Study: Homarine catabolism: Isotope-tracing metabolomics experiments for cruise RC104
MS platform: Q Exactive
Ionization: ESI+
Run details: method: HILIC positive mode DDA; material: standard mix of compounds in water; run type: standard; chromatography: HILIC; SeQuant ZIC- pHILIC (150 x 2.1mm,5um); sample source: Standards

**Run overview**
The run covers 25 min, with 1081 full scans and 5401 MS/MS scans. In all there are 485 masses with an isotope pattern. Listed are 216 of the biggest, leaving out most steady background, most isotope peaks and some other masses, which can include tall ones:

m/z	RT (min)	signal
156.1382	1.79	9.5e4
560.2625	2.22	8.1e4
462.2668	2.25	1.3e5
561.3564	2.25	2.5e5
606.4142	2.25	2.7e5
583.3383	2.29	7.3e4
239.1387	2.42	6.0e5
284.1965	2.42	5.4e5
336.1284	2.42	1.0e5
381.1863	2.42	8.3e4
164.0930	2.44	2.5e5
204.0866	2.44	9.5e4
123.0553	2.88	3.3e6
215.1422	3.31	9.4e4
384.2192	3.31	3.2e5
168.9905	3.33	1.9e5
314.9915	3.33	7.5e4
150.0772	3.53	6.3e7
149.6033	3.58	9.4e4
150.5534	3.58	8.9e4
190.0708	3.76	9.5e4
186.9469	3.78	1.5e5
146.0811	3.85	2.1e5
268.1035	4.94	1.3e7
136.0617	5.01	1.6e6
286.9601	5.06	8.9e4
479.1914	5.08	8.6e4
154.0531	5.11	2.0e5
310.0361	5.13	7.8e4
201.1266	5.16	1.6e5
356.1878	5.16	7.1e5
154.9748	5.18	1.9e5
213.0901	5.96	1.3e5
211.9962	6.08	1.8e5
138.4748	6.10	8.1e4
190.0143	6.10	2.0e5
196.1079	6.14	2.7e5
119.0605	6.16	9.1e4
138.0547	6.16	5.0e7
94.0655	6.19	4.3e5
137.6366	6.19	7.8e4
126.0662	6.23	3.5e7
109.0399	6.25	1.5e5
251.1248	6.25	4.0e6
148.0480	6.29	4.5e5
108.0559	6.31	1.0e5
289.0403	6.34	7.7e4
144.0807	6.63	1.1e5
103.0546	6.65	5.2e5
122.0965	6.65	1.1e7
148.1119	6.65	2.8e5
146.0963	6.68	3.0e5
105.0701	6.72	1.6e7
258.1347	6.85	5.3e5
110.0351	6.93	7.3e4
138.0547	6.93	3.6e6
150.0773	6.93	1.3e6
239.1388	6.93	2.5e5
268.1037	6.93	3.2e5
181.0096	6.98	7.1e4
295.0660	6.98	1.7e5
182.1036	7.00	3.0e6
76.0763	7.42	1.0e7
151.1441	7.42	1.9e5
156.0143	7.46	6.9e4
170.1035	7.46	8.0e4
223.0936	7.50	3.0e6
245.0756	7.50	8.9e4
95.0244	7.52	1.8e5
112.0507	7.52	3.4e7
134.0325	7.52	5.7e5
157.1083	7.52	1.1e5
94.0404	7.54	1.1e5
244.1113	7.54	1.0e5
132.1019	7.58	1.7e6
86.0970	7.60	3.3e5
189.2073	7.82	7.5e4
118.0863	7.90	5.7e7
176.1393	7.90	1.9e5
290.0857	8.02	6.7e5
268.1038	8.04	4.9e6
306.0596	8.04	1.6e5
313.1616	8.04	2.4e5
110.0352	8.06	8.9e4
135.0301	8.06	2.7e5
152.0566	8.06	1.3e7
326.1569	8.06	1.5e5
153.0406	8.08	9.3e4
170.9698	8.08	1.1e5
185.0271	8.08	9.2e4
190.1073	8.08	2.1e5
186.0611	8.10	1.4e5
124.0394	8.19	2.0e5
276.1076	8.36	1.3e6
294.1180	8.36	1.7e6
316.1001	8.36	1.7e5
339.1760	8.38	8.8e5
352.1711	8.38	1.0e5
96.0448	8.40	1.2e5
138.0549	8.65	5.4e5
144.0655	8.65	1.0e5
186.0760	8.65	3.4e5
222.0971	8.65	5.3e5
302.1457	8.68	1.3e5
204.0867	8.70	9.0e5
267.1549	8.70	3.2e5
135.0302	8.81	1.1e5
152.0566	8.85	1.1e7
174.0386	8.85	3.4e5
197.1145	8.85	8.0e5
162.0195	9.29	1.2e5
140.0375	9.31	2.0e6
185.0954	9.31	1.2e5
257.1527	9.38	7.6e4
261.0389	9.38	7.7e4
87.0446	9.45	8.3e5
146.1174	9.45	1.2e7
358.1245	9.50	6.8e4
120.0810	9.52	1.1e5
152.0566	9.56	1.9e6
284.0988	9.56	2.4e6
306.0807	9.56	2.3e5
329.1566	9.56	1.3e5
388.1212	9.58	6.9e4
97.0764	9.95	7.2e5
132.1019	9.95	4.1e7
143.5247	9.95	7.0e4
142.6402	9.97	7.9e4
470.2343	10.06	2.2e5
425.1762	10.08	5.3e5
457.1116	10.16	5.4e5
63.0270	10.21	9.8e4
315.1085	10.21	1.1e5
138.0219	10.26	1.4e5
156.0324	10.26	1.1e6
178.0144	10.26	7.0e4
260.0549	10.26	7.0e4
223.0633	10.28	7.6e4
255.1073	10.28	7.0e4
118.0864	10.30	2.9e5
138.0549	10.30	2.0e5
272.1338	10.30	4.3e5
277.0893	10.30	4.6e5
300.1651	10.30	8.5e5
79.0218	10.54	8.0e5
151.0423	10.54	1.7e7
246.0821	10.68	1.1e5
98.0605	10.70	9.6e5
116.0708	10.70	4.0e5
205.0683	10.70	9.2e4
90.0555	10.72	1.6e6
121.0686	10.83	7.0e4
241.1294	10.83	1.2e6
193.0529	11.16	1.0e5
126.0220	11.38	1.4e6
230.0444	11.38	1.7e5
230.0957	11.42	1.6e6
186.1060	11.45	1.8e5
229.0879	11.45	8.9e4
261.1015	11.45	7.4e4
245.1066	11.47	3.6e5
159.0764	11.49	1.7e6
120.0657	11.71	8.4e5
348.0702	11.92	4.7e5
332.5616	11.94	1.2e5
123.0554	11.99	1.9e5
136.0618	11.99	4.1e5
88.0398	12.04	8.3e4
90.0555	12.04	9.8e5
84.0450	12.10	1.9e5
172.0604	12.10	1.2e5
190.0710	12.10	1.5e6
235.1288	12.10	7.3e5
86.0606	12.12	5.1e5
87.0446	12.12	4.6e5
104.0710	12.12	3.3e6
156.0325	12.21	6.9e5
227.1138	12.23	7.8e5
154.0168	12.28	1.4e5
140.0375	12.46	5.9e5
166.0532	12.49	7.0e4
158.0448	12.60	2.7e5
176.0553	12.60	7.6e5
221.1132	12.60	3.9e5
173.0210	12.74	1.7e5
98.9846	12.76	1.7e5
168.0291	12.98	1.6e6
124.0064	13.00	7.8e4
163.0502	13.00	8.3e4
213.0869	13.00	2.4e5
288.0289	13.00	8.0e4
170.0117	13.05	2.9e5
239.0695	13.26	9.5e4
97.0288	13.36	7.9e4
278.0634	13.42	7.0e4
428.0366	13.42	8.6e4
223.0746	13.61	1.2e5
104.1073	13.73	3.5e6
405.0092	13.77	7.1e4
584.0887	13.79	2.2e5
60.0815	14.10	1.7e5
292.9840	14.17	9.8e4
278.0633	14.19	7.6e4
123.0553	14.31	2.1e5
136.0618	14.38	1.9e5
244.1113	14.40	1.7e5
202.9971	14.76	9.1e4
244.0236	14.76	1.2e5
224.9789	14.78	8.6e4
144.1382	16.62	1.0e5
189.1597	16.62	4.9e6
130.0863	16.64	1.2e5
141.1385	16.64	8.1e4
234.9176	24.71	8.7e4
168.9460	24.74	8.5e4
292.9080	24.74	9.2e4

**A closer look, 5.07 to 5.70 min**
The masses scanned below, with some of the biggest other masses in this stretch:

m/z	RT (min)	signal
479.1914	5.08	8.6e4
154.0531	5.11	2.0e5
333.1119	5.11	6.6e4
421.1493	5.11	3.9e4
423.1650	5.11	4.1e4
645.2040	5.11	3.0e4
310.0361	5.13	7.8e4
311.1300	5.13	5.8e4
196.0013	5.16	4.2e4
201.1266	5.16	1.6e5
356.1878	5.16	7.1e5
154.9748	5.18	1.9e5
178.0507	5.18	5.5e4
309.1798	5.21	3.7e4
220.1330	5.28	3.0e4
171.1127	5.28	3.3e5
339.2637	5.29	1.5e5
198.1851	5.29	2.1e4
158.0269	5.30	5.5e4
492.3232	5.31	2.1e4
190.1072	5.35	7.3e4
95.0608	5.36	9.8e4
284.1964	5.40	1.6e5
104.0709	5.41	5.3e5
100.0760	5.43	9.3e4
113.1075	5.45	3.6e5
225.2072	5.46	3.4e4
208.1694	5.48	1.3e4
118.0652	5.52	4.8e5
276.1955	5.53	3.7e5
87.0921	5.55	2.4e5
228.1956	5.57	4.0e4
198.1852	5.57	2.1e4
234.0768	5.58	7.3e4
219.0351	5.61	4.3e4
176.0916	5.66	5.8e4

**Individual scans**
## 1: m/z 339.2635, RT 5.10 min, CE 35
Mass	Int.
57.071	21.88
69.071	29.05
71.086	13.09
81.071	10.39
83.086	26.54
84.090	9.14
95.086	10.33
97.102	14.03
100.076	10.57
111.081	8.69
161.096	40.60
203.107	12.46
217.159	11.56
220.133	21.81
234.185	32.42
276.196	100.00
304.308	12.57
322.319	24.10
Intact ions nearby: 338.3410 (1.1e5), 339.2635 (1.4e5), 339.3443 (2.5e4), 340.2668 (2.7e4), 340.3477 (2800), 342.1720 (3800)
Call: Fragments with one fitting formula: 111.081 C7H11O+, 100.076 C5H10NO+, 97.102 C7H13+, 95.086 C7H11+, 81.071 C6H9+. No formula scored well. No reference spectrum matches.

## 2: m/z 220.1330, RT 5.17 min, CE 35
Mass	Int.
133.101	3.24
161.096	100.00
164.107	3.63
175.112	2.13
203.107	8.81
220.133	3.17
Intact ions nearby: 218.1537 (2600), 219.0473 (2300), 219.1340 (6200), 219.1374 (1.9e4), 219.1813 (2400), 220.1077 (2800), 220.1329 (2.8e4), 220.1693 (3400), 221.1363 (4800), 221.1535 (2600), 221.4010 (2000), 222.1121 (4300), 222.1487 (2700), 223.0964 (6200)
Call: The ion is C13H18NO2+. Estimated probability 0.98.
Assigned peaks:
- 161.096 C11H13O+ (loss of C2H5NO)
- 203.107 C13H15O2+ (loss of NH3)
- 220.133 C13H18NO2+ (precursor)

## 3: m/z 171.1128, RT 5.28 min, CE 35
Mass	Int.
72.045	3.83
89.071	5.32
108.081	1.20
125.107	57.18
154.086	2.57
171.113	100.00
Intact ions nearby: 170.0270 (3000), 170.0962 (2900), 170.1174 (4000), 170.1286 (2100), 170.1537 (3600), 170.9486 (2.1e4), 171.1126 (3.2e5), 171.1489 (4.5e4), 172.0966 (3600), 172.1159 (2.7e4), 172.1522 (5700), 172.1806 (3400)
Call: The ion is C8H15N2O2+. Estimated probability 0.99.
Assigned peaks:
- 72.045 C3H6NO+ (loss of C5H9NO)
- 89.071 C3H9N2O+ (loss of C5H6O)
- 125.107 C7H13N2+ (loss of CH2O2)
- 154.086 C8H12NO2+ (loss of NH3)
- 171.113 C8H15N2O2+ (precursor)

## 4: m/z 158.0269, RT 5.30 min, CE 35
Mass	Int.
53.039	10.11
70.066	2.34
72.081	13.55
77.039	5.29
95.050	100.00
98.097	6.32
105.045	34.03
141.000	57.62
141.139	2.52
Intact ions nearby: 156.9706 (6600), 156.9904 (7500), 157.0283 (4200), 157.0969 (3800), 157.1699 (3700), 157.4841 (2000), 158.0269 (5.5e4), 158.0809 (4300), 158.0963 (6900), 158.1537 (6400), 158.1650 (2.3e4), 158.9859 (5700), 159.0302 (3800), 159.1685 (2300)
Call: [M+H]+ of Benzenesulfonamide (C6H7NO2S); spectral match. N=S(=O)(O)c1ccccc1.
Assigned peaks:
- 53.039 C4H5+ (loss of C2H3NO2S)
- 77.039 C6H5+ phenyl
- 95.050 C6H7O+ (loss of HNOS)
- 141.000 C6H5O2S+ (loss of NH3)

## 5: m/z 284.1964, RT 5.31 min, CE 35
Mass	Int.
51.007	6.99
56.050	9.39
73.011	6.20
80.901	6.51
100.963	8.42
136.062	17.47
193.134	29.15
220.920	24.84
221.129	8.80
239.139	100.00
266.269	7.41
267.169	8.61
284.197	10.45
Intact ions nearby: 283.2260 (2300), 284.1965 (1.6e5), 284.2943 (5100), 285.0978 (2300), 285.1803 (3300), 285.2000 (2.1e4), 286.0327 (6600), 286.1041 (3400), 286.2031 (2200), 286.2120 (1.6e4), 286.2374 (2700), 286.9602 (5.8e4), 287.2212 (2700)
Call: Ion formula probably C14H26N3O3+. Estimated probability 0.86.
Assigned peaks:
- 56.050 C3H6N+
- 193.134 C11H17N2O+ (loss of C3H9NO2)
- 221.129 C12H17N2O2+
- 239.139 C12H19N2O3+ (loss of C2H7N)
- 284.197 C14H26N3O3+ (precursor)

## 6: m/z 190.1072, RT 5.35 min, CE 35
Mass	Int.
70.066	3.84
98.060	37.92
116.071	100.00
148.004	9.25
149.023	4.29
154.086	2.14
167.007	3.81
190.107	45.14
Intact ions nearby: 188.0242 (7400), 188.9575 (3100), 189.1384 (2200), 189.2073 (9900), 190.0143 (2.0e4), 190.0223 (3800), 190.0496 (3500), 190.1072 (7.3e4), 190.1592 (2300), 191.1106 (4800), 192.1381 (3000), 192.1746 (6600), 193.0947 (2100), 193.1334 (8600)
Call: The ion is C8H16NO4+. Estimated probability 1.00. Class: Carboxylic acids and derivatives.
Assigned peaks:
- 98.060 C5H8NO+ (loss of C3H8O3)
- 116.071 C5H10NO2+ (loss of C3H6O2)
- 190.107 C8H16NO4+ (precursor)

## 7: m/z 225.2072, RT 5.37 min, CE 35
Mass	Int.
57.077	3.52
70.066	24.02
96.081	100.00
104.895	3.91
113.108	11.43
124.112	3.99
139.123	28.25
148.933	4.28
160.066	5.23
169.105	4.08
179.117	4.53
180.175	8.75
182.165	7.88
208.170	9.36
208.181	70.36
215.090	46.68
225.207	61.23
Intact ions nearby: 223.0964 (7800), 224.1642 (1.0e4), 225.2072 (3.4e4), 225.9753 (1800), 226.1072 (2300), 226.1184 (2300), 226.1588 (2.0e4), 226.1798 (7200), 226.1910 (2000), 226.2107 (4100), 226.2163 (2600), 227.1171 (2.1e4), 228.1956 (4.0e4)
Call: Ion C12H25N4+, likely [M+H]+ of C12H24N4; structure open. Estimated probability 0.90.
Chance of each structure for C12H24N4 [M+H]+:
- CC1CC2NC(C)NC3NC(C)CC(N1)C23 (0.14)
- 5,12-dimethyl-1,4,8,11-tetrazacyclotetradeca-4,11-diene, CC1=NCCNCCC(C)=NCCNCC1 (0.10)
- CC1CC2NC(C)CC3NC(C)CC(N1)N32 (0.04)
- not listed (0.72)
Assigned peaks:
- 70.066 C4H8N+ (loss of C8H17N3)
- 96.081 C6H10N+ (loss of C6H15N3)
- 113.108 C6H13N2+ (loss of C6H12N2)
- 139.123 C8H15N2+ (loss of C4H10N2)
- 182.165 C10H20N3+ (loss of C2H5N)
- 208.181 C12H22N3+ (loss of NH3)
- 225.207 C12H25N4+ (precursor)

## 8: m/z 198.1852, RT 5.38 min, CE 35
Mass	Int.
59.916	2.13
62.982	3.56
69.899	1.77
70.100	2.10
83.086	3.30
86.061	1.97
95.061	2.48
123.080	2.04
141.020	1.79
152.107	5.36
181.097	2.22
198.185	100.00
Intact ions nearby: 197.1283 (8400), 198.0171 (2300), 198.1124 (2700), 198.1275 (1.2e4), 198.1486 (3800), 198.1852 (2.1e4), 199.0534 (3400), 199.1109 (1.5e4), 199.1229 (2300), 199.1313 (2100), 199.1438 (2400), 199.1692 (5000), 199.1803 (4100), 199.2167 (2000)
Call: The ion is C12H24NO+. This scan alone may not settle the call. The spectrum may be mixed.

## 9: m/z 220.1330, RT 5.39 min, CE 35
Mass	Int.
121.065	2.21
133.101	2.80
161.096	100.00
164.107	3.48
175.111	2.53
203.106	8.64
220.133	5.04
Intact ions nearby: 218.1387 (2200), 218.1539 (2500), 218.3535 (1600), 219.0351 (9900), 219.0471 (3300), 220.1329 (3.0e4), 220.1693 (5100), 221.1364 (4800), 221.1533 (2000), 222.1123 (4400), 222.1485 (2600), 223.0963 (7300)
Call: The ion is C13H18NO2+. Estimated probability 0.98.
Assigned peaks:
- 161.096 C11H13O+ (loss of C2H5NO)
- 203.106 C13H15O2+ (loss of NH3)
- 220.133 C13H18NO2+ (precursor)

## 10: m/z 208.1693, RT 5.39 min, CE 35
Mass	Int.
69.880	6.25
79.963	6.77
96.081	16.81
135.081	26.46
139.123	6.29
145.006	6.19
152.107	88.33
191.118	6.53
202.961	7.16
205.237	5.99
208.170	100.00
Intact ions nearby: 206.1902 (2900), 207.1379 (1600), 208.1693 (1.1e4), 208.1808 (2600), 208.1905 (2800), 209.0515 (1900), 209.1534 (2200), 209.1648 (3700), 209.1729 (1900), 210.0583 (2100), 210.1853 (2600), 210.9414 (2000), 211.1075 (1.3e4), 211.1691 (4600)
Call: The ion is C13H22NO+. Estimated probability 0.98.
Chance of each structure for C13H21NO [M+H]+:
- 4-[2-(tert-butylamino)ethyl]-2-methylphenol, Cc1cc(CCNC(C)(C)C)ccc1O (0.10)
- 4-[3-(tert-butylamino)propyl]phenol, CC(C)(C)NCCCc1ccc(O)cc1 (0.06)
- not listed (0.84)
Assigned peaks:
- 96.081 C6H10N+ (loss of C7H12O)
- 135.081 C9H11O+ (loss of C4H11N)
- 152.107 C9H14NO+ (loss of C4H8)
- 208.170 C13H22NO+ (precursor)

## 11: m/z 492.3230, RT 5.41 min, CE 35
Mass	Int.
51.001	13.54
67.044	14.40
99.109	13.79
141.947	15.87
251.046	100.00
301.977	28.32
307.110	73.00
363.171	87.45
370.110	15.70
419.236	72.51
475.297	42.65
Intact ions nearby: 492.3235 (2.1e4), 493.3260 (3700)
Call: The ion is C28H47NO4P+. This scan alone may not settle the call.

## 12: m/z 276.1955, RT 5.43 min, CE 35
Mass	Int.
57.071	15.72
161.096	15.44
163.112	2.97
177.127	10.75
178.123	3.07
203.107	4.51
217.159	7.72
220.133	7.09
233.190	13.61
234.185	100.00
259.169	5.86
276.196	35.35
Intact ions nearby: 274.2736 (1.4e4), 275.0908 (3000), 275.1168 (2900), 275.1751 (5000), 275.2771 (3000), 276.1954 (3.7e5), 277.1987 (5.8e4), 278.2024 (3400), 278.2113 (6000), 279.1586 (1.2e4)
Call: The ion is C17H26NO2+. Estimated probability 0.93.
Chance of each structure for C17H25NO2 [M+H]+:
- CC(C)(C)c1cc(C2CC(=O)N2)cc(C(C)(C)C)c1O (in silico) (0.10)
- 3-(3,5-ditert-butyl-2-hydroxyphenyl)prop-2-enamide, CC(C)(C)c1cc(C=CC(N)=O)c(O)c(C(C)(C)C)c1 (0.03)
- not listed (0.87)
Assigned peaks:
- 57.071 C4H9+
- 161.096 C11H13O+ (loss of C6H13NO)
- 177.127 C12H17O+ (loss of C5H9NO)
- 203.107 C13H15O2+ (loss of C4H11N)
- 217.159 C15H21O+ (loss of C2H5NO)
- 220.133 C13H18NO2+ (loss of C4H8)
- 233.190 C16H25O+ (loss of HNCO)
- 234.185 C15H24NO+ (loss of C2H2O)
- 259.169 C17H23O2+ (loss of NH3)
- 276.196 C17H26NO2+ (precursor)

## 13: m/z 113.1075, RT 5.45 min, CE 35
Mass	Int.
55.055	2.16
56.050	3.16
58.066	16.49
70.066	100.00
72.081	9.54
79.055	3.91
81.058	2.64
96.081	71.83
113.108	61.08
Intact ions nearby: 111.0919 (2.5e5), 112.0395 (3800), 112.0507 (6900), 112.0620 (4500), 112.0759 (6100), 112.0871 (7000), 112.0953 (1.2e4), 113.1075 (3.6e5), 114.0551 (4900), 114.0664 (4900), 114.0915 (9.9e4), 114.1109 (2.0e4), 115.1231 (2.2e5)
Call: Ion C6H13N2+, likely [M+H]+ of C6H12N2; structure open. Estimated probability 0.96.
Assigned peaks:
- 58.066 C3H8N+ (loss of C3H5N)
- 70.066 C4H8N+ (loss of C2H5N)
- 72.081 C4H10N+ (loss of C2H3N)
- 96.081 C6H10N+ (loss of NH3)
- 113.108 C6H13N2+ (precursor)

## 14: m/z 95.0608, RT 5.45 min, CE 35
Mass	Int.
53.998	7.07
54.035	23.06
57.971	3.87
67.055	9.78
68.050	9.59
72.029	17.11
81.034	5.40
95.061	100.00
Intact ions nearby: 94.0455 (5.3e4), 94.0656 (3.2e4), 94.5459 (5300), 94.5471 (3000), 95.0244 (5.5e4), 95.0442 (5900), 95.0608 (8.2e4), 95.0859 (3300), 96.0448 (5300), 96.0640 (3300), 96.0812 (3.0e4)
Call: Mass differences fit HCN to 68.050. No formula scored well. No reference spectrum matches.

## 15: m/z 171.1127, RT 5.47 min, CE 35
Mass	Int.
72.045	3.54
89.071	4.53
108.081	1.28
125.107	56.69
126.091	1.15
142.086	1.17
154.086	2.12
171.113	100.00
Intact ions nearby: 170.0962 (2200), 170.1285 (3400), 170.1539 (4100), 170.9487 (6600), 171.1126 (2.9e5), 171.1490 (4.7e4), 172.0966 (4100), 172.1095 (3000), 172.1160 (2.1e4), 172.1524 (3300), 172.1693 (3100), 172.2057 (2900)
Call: The ion is C8H15N2O2+. Estimated probability 0.99.
Assigned peaks:
- 72.045 C3H6NO+ (loss of C5H9NO)
- 89.071 C3H9N2O+ (loss of C5H6O)
- 125.107 C7H13N2+ (loss of CH2O2)
- 171.113 C8H15N2O2+ (precursor)

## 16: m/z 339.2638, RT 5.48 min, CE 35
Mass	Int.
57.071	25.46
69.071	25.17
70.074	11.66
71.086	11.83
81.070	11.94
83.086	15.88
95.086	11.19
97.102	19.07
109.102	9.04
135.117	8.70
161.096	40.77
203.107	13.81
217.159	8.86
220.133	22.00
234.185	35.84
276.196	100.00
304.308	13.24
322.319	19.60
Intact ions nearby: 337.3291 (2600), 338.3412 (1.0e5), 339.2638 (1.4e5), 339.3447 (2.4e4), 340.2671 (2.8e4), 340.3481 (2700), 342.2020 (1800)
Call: Fragments with one fitting formula: 135.117 C10H15+, 109.102 C8H13+, 97.102 C7H13+, 95.086 C7H11+, 83.086 C6H11+, 81.070 C6H9+. No formula scored well. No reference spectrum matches.

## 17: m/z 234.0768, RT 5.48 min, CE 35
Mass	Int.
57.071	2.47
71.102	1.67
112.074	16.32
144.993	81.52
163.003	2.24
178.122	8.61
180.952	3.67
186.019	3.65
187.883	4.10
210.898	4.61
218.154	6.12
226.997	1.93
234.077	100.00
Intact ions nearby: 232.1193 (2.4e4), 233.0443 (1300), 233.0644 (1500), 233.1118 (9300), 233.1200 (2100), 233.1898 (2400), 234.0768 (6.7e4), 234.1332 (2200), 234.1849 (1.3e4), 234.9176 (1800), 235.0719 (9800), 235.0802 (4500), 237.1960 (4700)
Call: Tentatively C[N+](C)(CCO)CCCS(=O)(=O)[O-] (C7H17NO4S, [M+Na]+). Estimated probability 0.54. Class: Organic sulfonic acids and derivatives.
Chance of each structure for C7H17NO4S [M+Na]+:
- C[N+](C)(CCO)CCCS(=O)(=O)[O-] (0.54)
- not listed (0.46)
Assigned peaks:
- 112.074 C4H11NNaO+ (loss of C3H6O3S)
- 144.993 C3H6NaO3S+ (loss of C4H11NO)
- 234.077 C7H17NNaO4S+ (precursor)

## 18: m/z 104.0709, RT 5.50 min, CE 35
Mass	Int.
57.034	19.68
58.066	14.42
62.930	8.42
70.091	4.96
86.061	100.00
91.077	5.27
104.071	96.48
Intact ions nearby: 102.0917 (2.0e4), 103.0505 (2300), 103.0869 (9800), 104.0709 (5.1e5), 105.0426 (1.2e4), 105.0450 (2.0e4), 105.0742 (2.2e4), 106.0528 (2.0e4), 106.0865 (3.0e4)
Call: [M+H]+ of C4H9NO2, probably 3-aminoisobutanoic acid, CC(CN)C(=O)O. Estimated probability 0.80.
Chance of each structure for C4H9NO2 [M+H]+:
- 3-aminoisobutanoic acid, CC(CN)C(=O)O (0.80)
- not listed (0.20)
Assigned peaks:
- 57.034 C3H5O+ (loss of CH5NO)
- 58.066 C3H8N+ (loss of CH2O2)
- 86.061 C4H8NO+ (loss of H2O)
- 104.071 C4H10NO2+ (precursor)

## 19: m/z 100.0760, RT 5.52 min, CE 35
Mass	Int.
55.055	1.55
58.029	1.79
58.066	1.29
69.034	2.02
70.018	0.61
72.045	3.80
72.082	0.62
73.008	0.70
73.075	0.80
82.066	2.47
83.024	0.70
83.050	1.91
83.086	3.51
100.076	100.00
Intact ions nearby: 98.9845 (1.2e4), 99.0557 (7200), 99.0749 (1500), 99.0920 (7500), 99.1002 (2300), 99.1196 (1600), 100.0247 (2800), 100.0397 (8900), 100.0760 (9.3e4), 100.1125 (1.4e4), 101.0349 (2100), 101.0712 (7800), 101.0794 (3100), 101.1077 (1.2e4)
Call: Ion C5H10NO+, likely [M+H]+ of C5H9NO; structure open. Estimated probability 0.87.
Chance of each structure for C5H9NO [M+H]+:
- Butyl isocyanate, CCCCN=C=O (0.16)
- 4-ethylazetidin-2-one, CCC1CC(=O)N1 (0.07)
- not listed (0.77)
Assigned peaks:
- 55.055 C4H7+ (loss of CH3NO)
- 58.029 C2H4NO+ (loss of C3H6)
- 58.066 C3H8N+ (loss of C2H2O)
- 69.034 C4H5O+ (loss of CH5N)
- 72.045 C3H6NO+ (loss of C2H4)
- 72.082 C4H10N+ (loss of CO)
- 82.066 C5H8N+ (loss of H2O)
- 83.050 C5H7O+ (loss of NH3)
- 100.076 C5H10NO+ (precursor)

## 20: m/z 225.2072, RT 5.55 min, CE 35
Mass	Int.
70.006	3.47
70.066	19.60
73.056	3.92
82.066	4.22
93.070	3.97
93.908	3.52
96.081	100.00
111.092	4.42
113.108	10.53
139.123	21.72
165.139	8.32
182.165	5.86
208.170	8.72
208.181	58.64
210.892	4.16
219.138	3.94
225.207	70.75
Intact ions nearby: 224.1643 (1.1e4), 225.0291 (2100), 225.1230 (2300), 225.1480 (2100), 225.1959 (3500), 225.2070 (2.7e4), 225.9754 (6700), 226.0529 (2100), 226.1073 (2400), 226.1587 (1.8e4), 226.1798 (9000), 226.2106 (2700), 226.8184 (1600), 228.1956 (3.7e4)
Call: Ion C12H25N4+, likely [M+H]+ of C12H24N4; structure open. Estimated probability 0.92.
Chance of each structure for C12H24N4 [M+H]+:
- CC1CC2NC(C)NC3NC(C)CC(N1)C23 (0.14)
- 5,12-dimethyl-1,4,8,11-tetrazacyclotetradeca-4,11-diene, CC1=NCCNCCC(C)=NCCNCC1 (0.10)
- CC1CC2NC(C)CC3NC(C)CC(N1)N32 (0.04)
- not listed (0.72)
Assigned peaks:
- 70.066 C4H8N+ (loss of C8H17N3)
- 82.066 C5H8N+ (loss of C7H17N3)
- 96.081 C6H10N+ (loss of C6H15N3)
- 111.092 C6H11N2+ (loss of C6H14N2)
- 113.108 C6H13N2+ (loss of C6H12N2)
- 139.123 C8H15N2+ (loss of C4H10N2)
- 165.139 C10H17N2+ (loss of C2H8N2)
- 182.165 C10H20N3+ (loss of C2H5N)
- 208.181 C12H22N3+ (loss of NH3)
- 225.207 C12H25N4+ (precursor)

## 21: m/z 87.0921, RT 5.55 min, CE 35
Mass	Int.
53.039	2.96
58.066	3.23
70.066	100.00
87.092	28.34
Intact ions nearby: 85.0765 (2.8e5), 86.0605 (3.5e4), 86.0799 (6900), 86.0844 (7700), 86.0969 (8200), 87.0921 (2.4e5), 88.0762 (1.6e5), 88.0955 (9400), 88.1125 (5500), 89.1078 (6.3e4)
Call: Ion C4H11N2+, likely [M+H]+ of C4H10N2; structure open. Estimated probability 0.85.
Chance of each structure for C4H10N2 [M+H]+:
- 2-methylprop-1-ene-1,1-diamine, CC(C)=C(N)N (0.11)
- 1-imino-2-methylpropan-2-amine, CC(C)(N)C=N (0.04)
- but-3-ene-1,1-diamine, C=CCC(N)N (0.04)
- 2-(methylideneamino)propan-2-amine, C=NC(C)(C)N (0.04)
- pyrrolidin-3-amine, NC1CCNC1 (0.03)
- not listed (0.74)
Assigned peaks:
- 70.066 C4H8N+ (loss of NH3)
- 87.092 C4H11N2+ (precursor)

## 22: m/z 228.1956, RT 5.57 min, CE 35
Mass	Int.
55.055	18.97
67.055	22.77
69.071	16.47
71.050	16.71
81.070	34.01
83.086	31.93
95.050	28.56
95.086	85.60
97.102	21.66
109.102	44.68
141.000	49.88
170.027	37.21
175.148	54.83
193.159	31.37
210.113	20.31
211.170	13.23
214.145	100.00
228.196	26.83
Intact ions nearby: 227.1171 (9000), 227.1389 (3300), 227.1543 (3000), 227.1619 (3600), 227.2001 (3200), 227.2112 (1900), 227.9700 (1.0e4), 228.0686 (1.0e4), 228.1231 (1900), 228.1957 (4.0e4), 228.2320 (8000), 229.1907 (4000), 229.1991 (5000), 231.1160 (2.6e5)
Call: The ion is C13H26NO2+. Estimated probability 1.00.
Assigned peaks:
- 55.055 C4H7+ (loss of C9H19NO2)
- 67.055 C5H7+ (loss of C8H19NO2)
- 69.071 C5H9+ (loss of C8H17NO2)
- 71.050 C4H7O+ (loss of C9H19NO)
- 81.070 C6H9+ (loss of C7H17NO2)
- 83.086 C6H11+ (loss of C7H15NO2)
- 95.050 C6H7O+
- 95.086 C7H11+ (loss of C6H15NO2)
- 97.102 C7H13+ (loss of C6H13NO2)
- 109.102 C8H13+ (loss of C5H13NO2)
- 175.148 C13H19+ (loss of 2 H2O + NH3)
- 193.159 C13H21O+ (loss of H2O + NH3)
- 211.170 C13H23O2+ (loss of NH3)
- 228.196 C13H26NO2+ (precursor)

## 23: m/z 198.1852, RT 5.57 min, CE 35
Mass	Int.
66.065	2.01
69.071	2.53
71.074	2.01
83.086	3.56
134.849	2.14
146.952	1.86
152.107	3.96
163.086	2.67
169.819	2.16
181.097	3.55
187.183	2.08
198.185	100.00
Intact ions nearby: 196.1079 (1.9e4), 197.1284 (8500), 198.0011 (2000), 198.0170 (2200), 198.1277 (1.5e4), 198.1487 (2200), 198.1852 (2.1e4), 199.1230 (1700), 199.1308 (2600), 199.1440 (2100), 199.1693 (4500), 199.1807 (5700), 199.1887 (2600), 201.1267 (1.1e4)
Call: Ion formula probably C12H24NO+. The spectrum may be mixed.

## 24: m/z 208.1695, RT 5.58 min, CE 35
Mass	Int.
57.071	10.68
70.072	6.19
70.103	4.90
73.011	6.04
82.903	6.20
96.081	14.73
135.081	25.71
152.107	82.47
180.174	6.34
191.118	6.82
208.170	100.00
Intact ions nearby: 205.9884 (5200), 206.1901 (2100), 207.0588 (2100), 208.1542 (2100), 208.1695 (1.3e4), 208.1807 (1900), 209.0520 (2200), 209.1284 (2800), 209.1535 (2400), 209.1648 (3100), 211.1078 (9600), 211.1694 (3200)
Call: The ion is C13H22NO+. Estimated probability 0.98.
Chance of each structure for C13H21NO [M+H]+:
- 4-[2-(tert-butylamino)ethyl]-2-methylphenol, Cc1cc(CCNC(C)(C)C)ccc1O (0.10)
- 4-[3-(tert-butylamino)propyl]phenol, CC(C)(C)NCCCc1ccc(O)cc1 (0.06)
- not listed (0.84)
Assigned peaks:
- 57.071 C4H9+ (loss of C9H13NO)
- 96.081 C6H10N+ (loss of C7H12O)
- 135.081 C9H11O+ (loss of C4H11N)
- 152.107 C9H14NO+ (loss of C4H8)
- 180.174 C12H22N+ (loss of CO)
- 208.170 C13H22NO+ (precursor)

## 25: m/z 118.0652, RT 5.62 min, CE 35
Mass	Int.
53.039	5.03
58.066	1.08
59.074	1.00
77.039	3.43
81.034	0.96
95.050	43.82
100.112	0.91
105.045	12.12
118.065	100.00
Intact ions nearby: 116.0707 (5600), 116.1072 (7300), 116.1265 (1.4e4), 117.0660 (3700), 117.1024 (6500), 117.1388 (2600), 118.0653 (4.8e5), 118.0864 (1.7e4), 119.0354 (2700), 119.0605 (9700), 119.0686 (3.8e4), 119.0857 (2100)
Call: Ion formula probably C8H8N+.

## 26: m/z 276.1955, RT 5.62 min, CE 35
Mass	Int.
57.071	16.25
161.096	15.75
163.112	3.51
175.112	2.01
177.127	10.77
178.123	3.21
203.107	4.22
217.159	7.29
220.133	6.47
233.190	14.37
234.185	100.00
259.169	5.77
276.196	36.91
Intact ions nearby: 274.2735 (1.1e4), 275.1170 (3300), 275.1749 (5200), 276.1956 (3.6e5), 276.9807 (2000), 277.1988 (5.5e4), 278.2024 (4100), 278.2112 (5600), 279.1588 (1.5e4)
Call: The ion is C17H26NO2+. Estimated probability 0.93.
Chance of each structure for C17H25NO2 [M+H]+:
- CC(C)(C)c1cc(C2CC(=O)N2)cc(C(C)(C)C)c1O (in silico) (0.10)
- 3-(3,5-ditert-butyl-2-hydroxyphenyl)prop-2-enamide, CC(C)(C)c1cc(C=CC(N)=O)c(O)c(C(C)(C)C)c1 (0.03)
- not listed (0.87)
Assigned peaks:
- 57.071 C4H9+
- 161.096 C11H13O+ (loss of C6H13NO)
- 177.127 C12H17O+ (loss of C5H9NO)
- 203.107 C13H15O2+ (loss of C4H11N)
- 217.159 C15H21O+ (loss of C2H5NO)
- 220.133 C13H18NO2+ (loss of C4H8)
- 233.190 C16H25O+ (loss of HNCO)
- 234.185 C15H24NO+ (loss of C2H2O)
- 259.169 C17H23O2+ (loss of NH3)
- 276.196 C17H26NO2+ (precursor)

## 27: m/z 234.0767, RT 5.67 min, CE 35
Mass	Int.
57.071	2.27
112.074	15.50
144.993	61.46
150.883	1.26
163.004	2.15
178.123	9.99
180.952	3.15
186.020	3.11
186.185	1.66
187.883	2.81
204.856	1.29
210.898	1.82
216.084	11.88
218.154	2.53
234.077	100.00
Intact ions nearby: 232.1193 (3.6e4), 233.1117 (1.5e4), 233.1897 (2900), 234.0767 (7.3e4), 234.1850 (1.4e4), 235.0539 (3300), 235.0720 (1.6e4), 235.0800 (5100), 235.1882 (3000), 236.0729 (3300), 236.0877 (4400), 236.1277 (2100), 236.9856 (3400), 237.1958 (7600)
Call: Tentatively C[N+](C)(CCO)CCCS(=O)(=O)[O-] (C7H17NO4S, [M+Na]+). Estimated probability 0.53. Class: Organic sulfonic acids and derivatives.
Chance of each structure for C7H17NO4S [M+Na]+:
- C[N+](C)(CCO)CCCS(=O)(=O)[O-] (0.53)
- not listed (0.47)
Assigned peaks:
- 112.074 C4H11NNaO+ (loss of C3H6O3S)
- 144.993 C3H6NaO3S+ (loss of C4H11NO)
- 234.077 C7H17NNaO4S+ (precursor)

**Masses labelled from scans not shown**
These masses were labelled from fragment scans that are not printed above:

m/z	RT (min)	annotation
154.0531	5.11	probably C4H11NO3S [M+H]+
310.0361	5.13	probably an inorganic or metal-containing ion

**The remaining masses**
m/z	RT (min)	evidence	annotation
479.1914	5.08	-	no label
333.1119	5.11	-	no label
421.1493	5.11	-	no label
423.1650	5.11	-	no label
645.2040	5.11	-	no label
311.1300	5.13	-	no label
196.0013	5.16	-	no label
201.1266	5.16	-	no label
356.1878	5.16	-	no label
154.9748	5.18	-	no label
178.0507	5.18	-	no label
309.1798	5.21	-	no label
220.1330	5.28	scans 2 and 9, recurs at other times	C13H18NO2+ (perhaps background, or a peak's tail)
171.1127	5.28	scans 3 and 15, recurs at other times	C8H15N2O2+ (perhaps background, or a peak's tail)
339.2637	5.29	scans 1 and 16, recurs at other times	no label (perhaps background, or a peak's tail)
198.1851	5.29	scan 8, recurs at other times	probably C12H24NO+ (the spectrum may be mixed) (perhaps background, or a peak's tail)
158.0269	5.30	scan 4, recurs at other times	putatively Benzenesulfonamide, C6H7NO2S [M+H]+ (perhaps background, or a peak's tail)
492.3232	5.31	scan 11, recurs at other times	probably C28H47NO4P+ (perhaps background, or a peak's tail)
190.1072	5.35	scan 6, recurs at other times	C8H16NO4+ (perhaps background, or a peak's tail)
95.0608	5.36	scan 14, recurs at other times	no label (perhaps background, or a peak's tail)
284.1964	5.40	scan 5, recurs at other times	tentatively C14H26N3O3+ (perhaps background, or a peak's tail)
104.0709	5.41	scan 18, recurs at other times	likely 3-aminoisobutanoic acid, C4H9NO2 [M+H]+ (perhaps background, or a peak's tail)
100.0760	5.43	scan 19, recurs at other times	probably C5H9NO [M+H]+ (perhaps background, or a peak's tail)
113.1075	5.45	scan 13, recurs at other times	probably C6H12N2 [M+H]+ (perhaps background, or a peak's tail)
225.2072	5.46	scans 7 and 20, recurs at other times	probably C12H24N4 [M+H]+ (perhaps background, or a peak's tail)
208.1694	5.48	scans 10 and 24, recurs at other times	C13H22NO+ (perhaps background, or a peak's tail)
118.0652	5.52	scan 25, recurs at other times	tentatively C8H8N+ (perhaps background, or a peak's tail)
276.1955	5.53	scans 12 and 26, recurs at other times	C17H26NO2+ (perhaps background, or a peak's tail)
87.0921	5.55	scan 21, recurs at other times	probably C4H10N2 [M+H]+ (perhaps background, or a peak's tail)
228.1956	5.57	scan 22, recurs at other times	C13H26NO2+ (perhaps background, or a peak's tail)
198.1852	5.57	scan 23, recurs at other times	tentatively C12H24NO+ (the spectrum may be mixed) (perhaps background, or a peak's tail)
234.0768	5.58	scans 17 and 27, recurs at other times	tentatively C[N+](C)(CCO)CCCS(=O)(=O)[O-], C7H17NO4S [M+Na]+, usually a lab contaminant (perhaps background, or a peak's tail)
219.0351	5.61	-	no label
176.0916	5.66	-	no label